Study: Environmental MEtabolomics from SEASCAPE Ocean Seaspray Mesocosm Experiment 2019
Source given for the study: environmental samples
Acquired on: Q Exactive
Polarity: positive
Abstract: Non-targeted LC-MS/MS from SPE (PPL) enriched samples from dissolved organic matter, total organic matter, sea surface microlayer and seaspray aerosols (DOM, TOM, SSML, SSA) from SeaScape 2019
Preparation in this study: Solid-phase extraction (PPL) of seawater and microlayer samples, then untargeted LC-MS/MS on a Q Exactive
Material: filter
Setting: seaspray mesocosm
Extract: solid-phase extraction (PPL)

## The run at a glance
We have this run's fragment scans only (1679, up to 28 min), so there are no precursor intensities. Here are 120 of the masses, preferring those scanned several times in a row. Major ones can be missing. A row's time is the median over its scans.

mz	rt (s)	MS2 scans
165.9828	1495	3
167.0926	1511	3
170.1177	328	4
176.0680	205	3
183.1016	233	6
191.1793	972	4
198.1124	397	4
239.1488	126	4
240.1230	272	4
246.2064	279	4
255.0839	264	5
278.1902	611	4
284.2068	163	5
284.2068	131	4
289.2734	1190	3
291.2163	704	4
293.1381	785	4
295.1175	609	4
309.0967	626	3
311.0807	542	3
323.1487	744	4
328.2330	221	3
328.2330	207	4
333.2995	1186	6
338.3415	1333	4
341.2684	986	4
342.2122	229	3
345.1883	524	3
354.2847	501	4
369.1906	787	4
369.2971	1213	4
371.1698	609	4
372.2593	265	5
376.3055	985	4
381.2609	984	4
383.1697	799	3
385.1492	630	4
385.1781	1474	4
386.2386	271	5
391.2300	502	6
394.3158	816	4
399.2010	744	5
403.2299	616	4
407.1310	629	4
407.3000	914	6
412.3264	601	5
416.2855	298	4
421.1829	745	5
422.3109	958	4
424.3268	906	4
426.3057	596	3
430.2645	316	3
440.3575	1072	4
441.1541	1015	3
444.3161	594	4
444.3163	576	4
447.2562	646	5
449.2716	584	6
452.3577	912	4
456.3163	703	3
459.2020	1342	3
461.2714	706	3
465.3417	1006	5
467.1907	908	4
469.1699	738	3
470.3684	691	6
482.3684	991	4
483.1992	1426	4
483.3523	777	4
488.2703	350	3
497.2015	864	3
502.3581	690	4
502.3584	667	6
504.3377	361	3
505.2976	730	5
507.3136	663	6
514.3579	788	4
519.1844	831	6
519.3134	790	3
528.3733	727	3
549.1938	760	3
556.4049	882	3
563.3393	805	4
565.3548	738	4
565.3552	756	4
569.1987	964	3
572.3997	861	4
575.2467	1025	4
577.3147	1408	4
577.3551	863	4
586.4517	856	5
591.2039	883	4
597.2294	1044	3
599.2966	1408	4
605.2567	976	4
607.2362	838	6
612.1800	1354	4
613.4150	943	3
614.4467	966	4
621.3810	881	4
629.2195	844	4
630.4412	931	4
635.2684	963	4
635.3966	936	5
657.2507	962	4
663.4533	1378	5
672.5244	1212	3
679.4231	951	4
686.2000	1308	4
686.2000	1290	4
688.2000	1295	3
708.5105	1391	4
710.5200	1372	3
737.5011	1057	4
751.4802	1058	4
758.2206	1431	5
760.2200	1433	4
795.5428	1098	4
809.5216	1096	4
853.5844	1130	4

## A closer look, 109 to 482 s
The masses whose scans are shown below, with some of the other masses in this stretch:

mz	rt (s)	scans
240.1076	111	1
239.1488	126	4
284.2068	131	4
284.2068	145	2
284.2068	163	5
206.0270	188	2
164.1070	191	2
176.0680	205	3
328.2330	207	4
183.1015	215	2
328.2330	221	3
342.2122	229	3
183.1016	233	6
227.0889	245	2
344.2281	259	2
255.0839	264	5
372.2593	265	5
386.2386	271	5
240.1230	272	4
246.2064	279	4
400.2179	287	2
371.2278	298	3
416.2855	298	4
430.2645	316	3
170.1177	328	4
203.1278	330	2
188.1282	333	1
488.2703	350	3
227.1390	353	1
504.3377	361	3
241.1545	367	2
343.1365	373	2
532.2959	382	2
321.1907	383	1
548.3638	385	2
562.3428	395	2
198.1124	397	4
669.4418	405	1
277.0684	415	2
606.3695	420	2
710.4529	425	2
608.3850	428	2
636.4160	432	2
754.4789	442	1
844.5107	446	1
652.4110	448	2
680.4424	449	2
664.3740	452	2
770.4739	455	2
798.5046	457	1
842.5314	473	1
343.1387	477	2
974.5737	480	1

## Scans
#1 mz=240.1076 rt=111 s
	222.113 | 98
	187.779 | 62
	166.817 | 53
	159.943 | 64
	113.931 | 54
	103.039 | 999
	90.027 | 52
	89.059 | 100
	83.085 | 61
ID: Best ion formula, uncertain: C8H18NO7+. Estimated probability 0.73.
Fragment ions:
103.039 C4H7O3+
89.059 C4H9O2+
83.085 C6H11+

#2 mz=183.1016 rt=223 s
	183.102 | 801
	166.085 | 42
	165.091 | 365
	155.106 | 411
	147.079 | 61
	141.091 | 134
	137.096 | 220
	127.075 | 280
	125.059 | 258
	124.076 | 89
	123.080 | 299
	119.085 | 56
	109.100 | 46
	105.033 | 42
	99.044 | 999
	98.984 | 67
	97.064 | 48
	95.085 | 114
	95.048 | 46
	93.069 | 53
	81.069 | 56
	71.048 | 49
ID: Composition C10H15O3+; not identified further. Estimated probability 1.00.
Fragment ions:
183.102 precursor
165.091 C10H13O2+ (H2O lost)
155.106 C9H15O2+ (CO lost)
147.079 C10H11O+ (2 H2O lost)
141.091 C8H13O2+ (C2H2O lost)
137.096 C9H13O+ (CH2O2 lost)
127.075 C7H11O2+ (C3H4O lost)
125.059 C7H9O2+ (C3H6O lost)
123.080 C8H11O+ (C2H4O2 lost)
119.085 C9H11+ (CH2O2 + H2O lost)
109.100 C8H13+ (C2H2O3 lost)
105.033 C7H5O+
99.044 C5H7O2+ (C5H8O lost)
97.064 C6H9O+ (C4H6O2 lost)
95.085 C7H11+ (C3H4O3 lost)
95.048 C6H7O+ (C4H8O2 lost)
93.069 C7H9+ (C3H6O3 lost)
81.069 C6H9+
71.048 C4H7O+

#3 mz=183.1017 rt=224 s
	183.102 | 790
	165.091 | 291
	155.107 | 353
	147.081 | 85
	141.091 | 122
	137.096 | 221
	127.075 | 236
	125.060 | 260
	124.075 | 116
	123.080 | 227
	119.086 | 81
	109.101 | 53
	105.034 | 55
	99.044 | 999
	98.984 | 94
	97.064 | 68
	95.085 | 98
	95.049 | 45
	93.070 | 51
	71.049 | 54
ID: Composition C10H15O3+; not identified further. Estimated probability 1.00.
Fragment ions:
183.102 precursor
165.091 C10H13O2+ (H2O lost)
155.107 C9H15O2+ (CO lost)
147.081 C10H11O+ (2 H2O lost)
141.091 C8H13O2+ (C2H2O lost)
137.096 C9H13O+ (CH2O2 lost)
127.075 C7H11O2+ (C3H4O lost)
125.060 C7H9O2+ (C3H6O lost)
123.080 C8H11O+ (C2H4O2 lost)
119.086 C9H11+ (CH2O2 + H2O lost)
109.101 C8H13+ (C2H2O3 lost)
105.034 C7H5O+
99.044 C5H7O2+ (C5H8O lost)
97.064 C6H9O+ (C4H6O2 lost)
95.085 C7H11+ (C3H4O3 lost)
95.049 C6H7O+ (C4H8O2 lost)
93.070 C7H9+ (C3H6O3 lost)
71.049 C4H7O+

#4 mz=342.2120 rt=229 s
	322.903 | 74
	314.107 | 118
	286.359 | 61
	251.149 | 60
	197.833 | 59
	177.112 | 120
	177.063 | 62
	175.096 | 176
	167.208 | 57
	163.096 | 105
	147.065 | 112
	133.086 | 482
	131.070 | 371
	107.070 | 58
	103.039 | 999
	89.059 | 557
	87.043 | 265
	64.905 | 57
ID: C14H32NO8+; most likely C14H28O8 as [M+NH4]+. No structure assigned. Estimated probability 0.97.
Fragment ions:
251.149 C11H23O6+ (C3H9NO2 lost)
177.112 C8H17O4+
175.096 C8H15O4+
163.096 C7H15O4+
147.065 C6H11O4+
133.086 C6H13O3+
131.070 C6H11O3+
107.070 C4H11O3+
103.039 C4H7O3+
89.059 C4H9O2+
87.043 C4H7O2+
Candidates for C14H28O8 [M+NH4]+, with the chance of each:
CCOC(=O)COCCOCCOCCOCCOCCO 50%
something else 50%

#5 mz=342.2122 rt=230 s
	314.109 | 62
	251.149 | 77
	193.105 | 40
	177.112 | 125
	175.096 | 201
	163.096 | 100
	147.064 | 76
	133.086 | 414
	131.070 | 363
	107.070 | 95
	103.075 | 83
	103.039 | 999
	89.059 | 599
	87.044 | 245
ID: C14H32NO8+; most likely C14H28O8 as [M+NH4]+. No structure assigned. Estimated probability 0.97.
Fragment ions:
251.149 C11H23O6+ (C3H9NO2 lost)
177.112 C8H17O4+
175.096 C8H15O4+
163.096 C7H15O4+
147.064 C6H11O4+
133.086 C6H13O3+
131.070 C6H11O3+
107.070 C4H11O3+
103.075 C5H11O2+
103.039 C4H7O3+
89.059 C4H9O2+
87.044 C4H7O2+
Candidates for C14H28O8 [M+NH4]+, with the chance of each:
CCOC(=O)COCCOCCOCCOCCOCCO 50%
something else 50%

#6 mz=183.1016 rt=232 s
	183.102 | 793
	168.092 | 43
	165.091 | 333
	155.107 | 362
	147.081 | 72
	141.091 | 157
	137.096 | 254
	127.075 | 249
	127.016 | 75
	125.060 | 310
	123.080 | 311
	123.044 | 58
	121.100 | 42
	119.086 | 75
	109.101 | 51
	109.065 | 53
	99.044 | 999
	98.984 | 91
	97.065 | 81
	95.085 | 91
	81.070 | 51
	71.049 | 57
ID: Composition C10H15O3+; not identified further. Estimated probability 1.00.
Fragment ions:
183.102 precursor
165.091 C10H13O2+ (H2O lost)
155.107 C9H15O2+ (CO lost)
147.081 C10H11O+ (2 H2O lost)
141.091 C8H13O2+ (C2H2O lost)
137.096 C9H13O+ (CH2O2 lost)
127.075 C7H11O2+ (C3H4O lost)
125.060 C7H9O2+ (C3H6O lost)
123.080 C8H11O+ (C2H4O2 lost)
123.044 C7H7O2+ (C3H8O lost)
121.100 C9H13+ (CH2O3 lost)
119.086 C9H11+ (CH2O2 + H2O lost)
109.101 C8H13+ (C2H2O3 lost)
109.065 C7H9O+ (C3H6O2 lost)
99.044 C5H7O2+ (C5H8O lost)
97.065 C6H9O+ (C4H6O2 lost)
95.085 C7H11+ (C3H4O3 lost)
81.070 C6H9+
71.049 C4H7O+

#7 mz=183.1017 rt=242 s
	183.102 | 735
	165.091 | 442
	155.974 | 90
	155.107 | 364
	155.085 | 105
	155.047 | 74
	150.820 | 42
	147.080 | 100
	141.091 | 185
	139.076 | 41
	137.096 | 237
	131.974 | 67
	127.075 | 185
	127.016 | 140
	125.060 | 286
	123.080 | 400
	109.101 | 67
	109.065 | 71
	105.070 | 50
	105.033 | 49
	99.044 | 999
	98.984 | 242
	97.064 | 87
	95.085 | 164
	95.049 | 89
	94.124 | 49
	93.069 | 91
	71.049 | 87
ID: Composition C10H15O3+; not identified further. Estimated probability 1.00.
Fragment ions:
183.102 precursor
165.091 C10H13O2+ (H2O lost)
155.107 C9H15O2+ (CO lost)
147.080 C10H11O+ (2 H2O lost)
141.091 C8H13O2+ (C2H2O lost)
139.076 C8H11O2+ (C2H4O lost)
137.096 C9H13O+ (CH2O2 lost)
127.075 C7H11O2+ (C3H4O lost)
125.060 C7H9O2+ (C3H6O lost)
123.080 C8H11O+ (C2H4O2 lost)
109.101 C8H13+ (C2H2O3 lost)
109.065 C7H9O+ (C3H6O2 lost)
105.070 C8H9+ (C2H6O3 lost)
105.033 C7H5O+
99.044 C5H7O2+ (C5H8O lost)
97.064 C6H9O+ (C4H6O2 lost)
95.085 C7H11+ (C3H4O3 lost)
95.049 C6H7O+ (C4H8O2 lost)
93.069 C7H9+ (C3H6O3 lost)
71.049 C4H7O+

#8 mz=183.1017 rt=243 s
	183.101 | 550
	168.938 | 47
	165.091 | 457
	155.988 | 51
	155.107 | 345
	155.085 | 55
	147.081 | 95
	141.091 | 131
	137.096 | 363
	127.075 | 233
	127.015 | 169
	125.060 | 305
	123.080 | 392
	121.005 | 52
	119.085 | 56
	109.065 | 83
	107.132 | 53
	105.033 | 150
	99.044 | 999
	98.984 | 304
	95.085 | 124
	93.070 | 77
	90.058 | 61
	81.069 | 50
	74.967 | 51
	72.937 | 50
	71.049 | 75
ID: Composition C10H15O3+; not identified further. Estimated probability 1.00.
Fragment ions:
183.101 precursor
165.091 C10H13O2+ (H2O lost)
155.107 C9H15O2+ (CO lost)
147.081 C10H11O+ (2 H2O lost)
141.091 C8H13O2+ (C2H2O lost)
137.096 C9H13O+ (CH2O2 lost)
127.075 C7H11O2+ (C3H4O lost)
125.060 C7H9O2+ (C3H6O lost)
123.080 C8H11O+ (C2H4O2 lost)
119.085 C9H11+ (CH2O2 + H2O lost)
109.065 C7H9O+ (C3H6O2 lost)
105.033 C7H5O+
99.044 C5H7O2+ (C5H8O lost)
95.085 C7H11+ (C3H4O3 lost)
93.070 C7H9+ (C3H6O3 lost)
81.069 C6H9+
71.049 C4H7O+

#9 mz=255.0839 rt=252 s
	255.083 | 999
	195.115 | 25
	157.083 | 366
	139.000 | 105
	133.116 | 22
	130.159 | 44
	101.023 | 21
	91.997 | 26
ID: Composition C10H16NaO6+; not identified further. Estimated probability 0.98.
Fragment ions:
255.083 precursor
157.083 C6H14NaO3+ (C4H2O3 lost)
139.000 C4H4NaO4+
101.023 C4H5O3+

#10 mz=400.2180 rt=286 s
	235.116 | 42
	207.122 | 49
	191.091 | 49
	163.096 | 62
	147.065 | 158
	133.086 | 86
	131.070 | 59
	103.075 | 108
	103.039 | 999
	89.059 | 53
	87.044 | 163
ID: Best ion formula, uncertain: C16H34NO10+. Estimated probability 0.68.
Fragment ions:
235.116 C10H19O6+
207.122 C9H19O5+
191.091 C8H15O5+
163.096 C7H15O4+
147.065 C6H11O4+
133.086 C6H13O3+
131.070 C6H11O3+
103.075 C5H11O2+
103.039 C4H7O3+
89.059 C4H9O2+
87.044 C4H7O2+

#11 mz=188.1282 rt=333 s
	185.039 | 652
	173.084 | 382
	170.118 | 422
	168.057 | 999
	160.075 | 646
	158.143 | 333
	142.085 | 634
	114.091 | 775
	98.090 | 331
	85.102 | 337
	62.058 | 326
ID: C9H18NO3+; most likely C9H17NO3 as [M+H]+. No structure assigned.

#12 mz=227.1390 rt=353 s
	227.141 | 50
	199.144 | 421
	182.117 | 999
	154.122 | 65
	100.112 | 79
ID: C11H19N2O3+; most likely C11H18N2O3 as [M+H]+. No structure assigned. Estimated probability 0.83.
Fragment ions:
227.141 precursor
199.144 C10H19N2O2+ (CO lost)
182.117 C10H16NO2+ (CH3NO lost)
154.122 C9H16NO+ (C2H3NO2 lost)
100.112 C6H14N+
Candidates for C11H18N2O3 [M+H]+, with the chance of each:
6,6-diethyl-3,3-dimethyl-1,4-diazepane-2,5,7-trione, CCC1(CC)C(=O)NC(=O)C(C)(C)NC1=O 5%
Penicillatide A, CC(C)CC(NC=O)C(=O)N1CCCC1=O 4%
cyclo(L-Leu-L-4-Hyp), CC(C)CC1NC(=O)C2CC(O)CN2C1=O 3%
pentobarbital, CCCC(C)C1(CC)C(=O)NC(=O)NC1=O 3%
something else 85%

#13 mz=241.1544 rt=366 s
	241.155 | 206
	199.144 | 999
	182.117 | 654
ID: C12H21N2O3+; most likely C12H20N2O3 as [M+H]+. No structure assigned. Estimated probability 0.85.
Fragment ions:
241.155 precursor
199.144 C10H19N2O2+ (C2H2O lost)
182.117 C10H16NO2+ (C2H5NO lost)

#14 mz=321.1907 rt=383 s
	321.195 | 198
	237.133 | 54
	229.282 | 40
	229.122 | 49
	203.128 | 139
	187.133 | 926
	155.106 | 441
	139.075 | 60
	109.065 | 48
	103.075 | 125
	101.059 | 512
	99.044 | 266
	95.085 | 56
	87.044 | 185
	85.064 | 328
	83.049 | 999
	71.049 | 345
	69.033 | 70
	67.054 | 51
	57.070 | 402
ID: C15H29O7+; most likely C15H28O7 as [M+H]+. No structure assigned. Estimated probability 0.86.
Fragment ions:
237.133 C10H21O6+ (C5H8O lost)
203.128 C10H19O4+
187.133 C10H19O3+
155.106 C9H15O2+
139.075 C8H11O2+
109.065 C7H9O+
103.075 C5H11O2+
101.059 C5H9O2+
99.044 C5H7O2+
95.085 C7H11+
87.044 C4H7O2+
85.064 C5H9O+
83.049 C5H7O+
71.049 C4H7O+
69.033 C4H5O+
67.054 C5H7+
57.070 C4H9+

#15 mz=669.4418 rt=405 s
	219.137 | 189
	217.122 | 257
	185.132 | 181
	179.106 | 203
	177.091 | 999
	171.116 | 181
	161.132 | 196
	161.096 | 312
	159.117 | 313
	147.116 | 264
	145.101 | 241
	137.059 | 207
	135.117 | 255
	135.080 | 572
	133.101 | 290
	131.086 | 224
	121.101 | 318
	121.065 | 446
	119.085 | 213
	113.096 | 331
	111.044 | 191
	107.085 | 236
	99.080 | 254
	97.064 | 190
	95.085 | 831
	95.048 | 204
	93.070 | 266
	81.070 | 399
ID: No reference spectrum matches. Ranked ion formulas (unconfirmed): C33H65O13+, score 0.60. If right, neutral C33H64O13, [M+H]+. If C33H65O13+: assigned product ions: 219.137 C14H19O2+, 217.122 C14H17O2+, 185.132 C14H17+, 179.106 C11H15O2+, 177.091 C11H13O2+, 171.116 C13H15+, 161.132 C12H17+, 161.096 C11H13O+, 159.117 C12H15+, 147.116 C11H15+, 145.101 C11H13+, 137.059 C8H9O2+, 135.117 C10H15+, 135.080 C9H11O+, 133.101 C10H13+, 131.086 C10H11+, 121.101 C9H13+, 121.065 C8H9O+, 119.085 C9H11+, 113.096 C7H13O+, 111.044 C6H7O2+, 107.085 C8H11+, 99.080 C6H11O+, 97.064 C6H9O+, 95.085 C7H11+, 95.048 C6H7O+, 93.070 C7H9+, 81.070 C6H9+.

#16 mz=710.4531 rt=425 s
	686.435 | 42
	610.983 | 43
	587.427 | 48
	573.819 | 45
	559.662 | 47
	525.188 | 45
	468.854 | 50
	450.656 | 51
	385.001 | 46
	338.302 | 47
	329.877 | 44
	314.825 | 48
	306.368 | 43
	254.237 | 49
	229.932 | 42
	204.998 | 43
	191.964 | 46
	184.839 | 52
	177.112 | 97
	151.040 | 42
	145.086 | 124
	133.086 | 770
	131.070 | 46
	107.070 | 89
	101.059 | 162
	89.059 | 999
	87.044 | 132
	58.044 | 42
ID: C31H68NO16+; most likely C31H64O16 as [M+NH4]+. No structure assigned. Estimated probability 0.81. Class: Organooxygen compounds.
Fragment ions:
204.998 C6H5O8+
177.112 C8H17O4+
145.086 C7H13O3+
133.086 C6H13O3+
131.070 C6H11O3+
107.070 C4H11O3+
101.059 C5H9O2+
89.059 C4H9O2+
87.044 C4H7O2+
Candidates for C31H64O16 [M+NH4]+, with the chance of each:
COCCOCCOCCOCCOCCOCCOCCOCCOCCOCCOCCOCCOCCOCCOCCO 15%
OCCOCCOCCOCCOCCOCCOCCCOCCOCCOCCOCCOCCOCCOCCOCCO (in silico) 3%
CC(COCCOCCOCCOCCOCCOCCOCCO)OCCOCCOCCOCCOCCOCCOCCO (in silico) 3%
OCCOCCOCCOCCOCCOCCOCCOCCCOCCOCCOCCOCCOCCOCCOCCO (in silico) 3%
something else 76%

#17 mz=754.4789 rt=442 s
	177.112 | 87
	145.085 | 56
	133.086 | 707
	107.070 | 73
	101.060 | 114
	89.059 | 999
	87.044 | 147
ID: [M+NH4]+ of C33H68O17; a weak lead is OCCCOCCOCCOCCOCCOCCOCCOCCOCCOCCOCCOCCOCCOCCOCCOCCO or something close to it. Estimated probability 0.51.
Fragment ions:
177.112 C8H17O4+
145.085 C7H13O3+
133.086 C6H13O3+
107.070 C4H11O3+
101.060 C5H9O2+
89.059 C4H9O2+
87.044 C4H7O2+

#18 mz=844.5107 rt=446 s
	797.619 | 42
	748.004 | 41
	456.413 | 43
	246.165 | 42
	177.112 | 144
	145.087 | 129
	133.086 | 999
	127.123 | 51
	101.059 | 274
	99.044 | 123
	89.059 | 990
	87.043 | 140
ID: Best ion formula, uncertain: C36H78NO20+. Estimated probability 0.62.
Fragment ions:
177.112 C8H17O4+
133.086 C6H13O3+
101.059 C5H9O2+
99.044 C5H7O2+
89.059 C4H9O2+
87.043 C4H7O2+

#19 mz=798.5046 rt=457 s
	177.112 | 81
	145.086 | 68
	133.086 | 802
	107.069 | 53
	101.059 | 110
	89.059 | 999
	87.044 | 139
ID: Best ion formula, uncertain: C35H76NO18+. Estimated probability 0.65.
Fragment ions:
177.112 C8H17O4+
145.086 C7H13O3+
133.086 C6H13O3+
107.069 C4H11O3+
101.059 C5H9O2+
89.059 C4H9O2+
87.044 C4H7O2+
Candidates for C35H72O18 [M+NH4]+, with the chance of each:
COCCOCCOCCOCCOCCOCCOCCOCCOCCOCCOCCOCCOCCOCCOCCOCCOCCO 17%
OCCOCCOCCOCCOCCOCCOCCOCCOCCCOCCOCCOCCOCCOCCOCCOCCOCCO (in silico) 4%
something else 79%

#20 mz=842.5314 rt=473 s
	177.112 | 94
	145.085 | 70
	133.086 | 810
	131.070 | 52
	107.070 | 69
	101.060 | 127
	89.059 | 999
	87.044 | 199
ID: Best ion formula, uncertain: C37H80NO19+. Estimated probability 0.54.
Fragment ions:
177.112 C8H17O4+
145.085 C7H13O3+
133.086 C6H13O3+
131.070 C6H11O3+
107.070 C4H11O3+
101.060 C5H9O2+
89.059 C4H9O2+
87.044 C4H7O2+

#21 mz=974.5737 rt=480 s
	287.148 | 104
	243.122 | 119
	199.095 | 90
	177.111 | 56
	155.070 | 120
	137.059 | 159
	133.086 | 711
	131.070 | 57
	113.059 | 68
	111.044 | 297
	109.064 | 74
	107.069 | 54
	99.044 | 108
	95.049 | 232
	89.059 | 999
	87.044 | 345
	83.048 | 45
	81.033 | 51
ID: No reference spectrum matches. No confident formula. Low-mass fragments fit 155.070 C8H11O3+, 133.086 C6H13O3+, 111.044 C6H7O2+, 107.069 C4H11O3+, 99.044 C5H7O2+, 95.049 C6H7O+, 89.059 C4H9O2+, 87.044 C4H7O2+.

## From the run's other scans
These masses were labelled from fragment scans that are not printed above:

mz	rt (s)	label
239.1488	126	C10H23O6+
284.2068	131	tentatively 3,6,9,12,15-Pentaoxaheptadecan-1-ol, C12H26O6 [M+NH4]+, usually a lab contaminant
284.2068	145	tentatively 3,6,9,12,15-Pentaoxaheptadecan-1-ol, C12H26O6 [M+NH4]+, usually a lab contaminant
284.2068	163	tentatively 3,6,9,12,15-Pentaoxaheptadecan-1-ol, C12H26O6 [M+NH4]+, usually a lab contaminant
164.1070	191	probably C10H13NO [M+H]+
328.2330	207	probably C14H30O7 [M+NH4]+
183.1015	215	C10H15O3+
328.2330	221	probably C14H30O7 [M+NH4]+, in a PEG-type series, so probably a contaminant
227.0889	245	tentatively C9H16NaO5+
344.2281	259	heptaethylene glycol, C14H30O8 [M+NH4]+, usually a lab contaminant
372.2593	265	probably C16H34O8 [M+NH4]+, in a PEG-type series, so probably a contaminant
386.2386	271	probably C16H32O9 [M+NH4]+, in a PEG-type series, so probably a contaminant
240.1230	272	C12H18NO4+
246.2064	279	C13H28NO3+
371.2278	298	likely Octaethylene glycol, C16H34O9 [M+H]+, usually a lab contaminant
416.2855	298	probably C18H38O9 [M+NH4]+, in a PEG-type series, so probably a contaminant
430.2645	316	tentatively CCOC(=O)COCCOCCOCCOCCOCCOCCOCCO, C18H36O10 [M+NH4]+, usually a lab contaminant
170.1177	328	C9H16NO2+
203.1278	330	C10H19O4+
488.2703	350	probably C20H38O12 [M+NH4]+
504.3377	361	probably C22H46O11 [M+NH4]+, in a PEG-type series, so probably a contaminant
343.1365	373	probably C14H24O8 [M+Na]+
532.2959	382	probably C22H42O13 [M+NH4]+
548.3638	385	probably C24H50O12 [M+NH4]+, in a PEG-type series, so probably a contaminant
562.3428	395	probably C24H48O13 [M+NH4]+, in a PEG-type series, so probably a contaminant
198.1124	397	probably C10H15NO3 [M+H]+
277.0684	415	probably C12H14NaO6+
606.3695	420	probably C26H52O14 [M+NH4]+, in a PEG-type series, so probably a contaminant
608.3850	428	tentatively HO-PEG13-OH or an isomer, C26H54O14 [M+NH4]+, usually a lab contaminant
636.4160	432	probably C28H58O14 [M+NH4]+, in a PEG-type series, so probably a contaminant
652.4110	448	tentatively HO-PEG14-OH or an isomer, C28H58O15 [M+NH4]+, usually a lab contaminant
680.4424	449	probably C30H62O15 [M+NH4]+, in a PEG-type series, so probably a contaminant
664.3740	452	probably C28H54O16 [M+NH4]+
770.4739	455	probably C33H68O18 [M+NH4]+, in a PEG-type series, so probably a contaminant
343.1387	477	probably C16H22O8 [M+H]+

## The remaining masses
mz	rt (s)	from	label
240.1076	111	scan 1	tentatively C8H18NO7+
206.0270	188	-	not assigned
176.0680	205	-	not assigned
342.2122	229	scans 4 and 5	probably C14H28O8 [M+NH4]+, in a PEG-type series, so probably a contaminant
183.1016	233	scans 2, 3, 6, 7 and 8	C10H15O3+
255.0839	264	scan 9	C10H16NaO6+
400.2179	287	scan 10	tentatively C16H34NO10+
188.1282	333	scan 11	probably C9H17NO3 [M+H]+
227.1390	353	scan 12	probably C11H18N2O3 [M+H]+
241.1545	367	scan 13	probably C12H20N2O3 [M+H]+
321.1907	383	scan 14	probably C15H28O7 [M+H]+
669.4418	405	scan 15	not assigned
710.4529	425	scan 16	probably C31H64O16 [M+NH4]+
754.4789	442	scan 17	tentatively OCCCOCCOCCOCCOCCOCCOCCOCCOCCOCCOCCOCCOCCOCCOCCOCCO or an isomer, C33H68O17 [M+NH4]+, usually a lab contaminant
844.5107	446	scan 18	tentatively C36H78NO20+
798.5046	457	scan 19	tentatively C35H76NO18+
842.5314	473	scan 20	tentatively C37H80NO19+
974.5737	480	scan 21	not assigned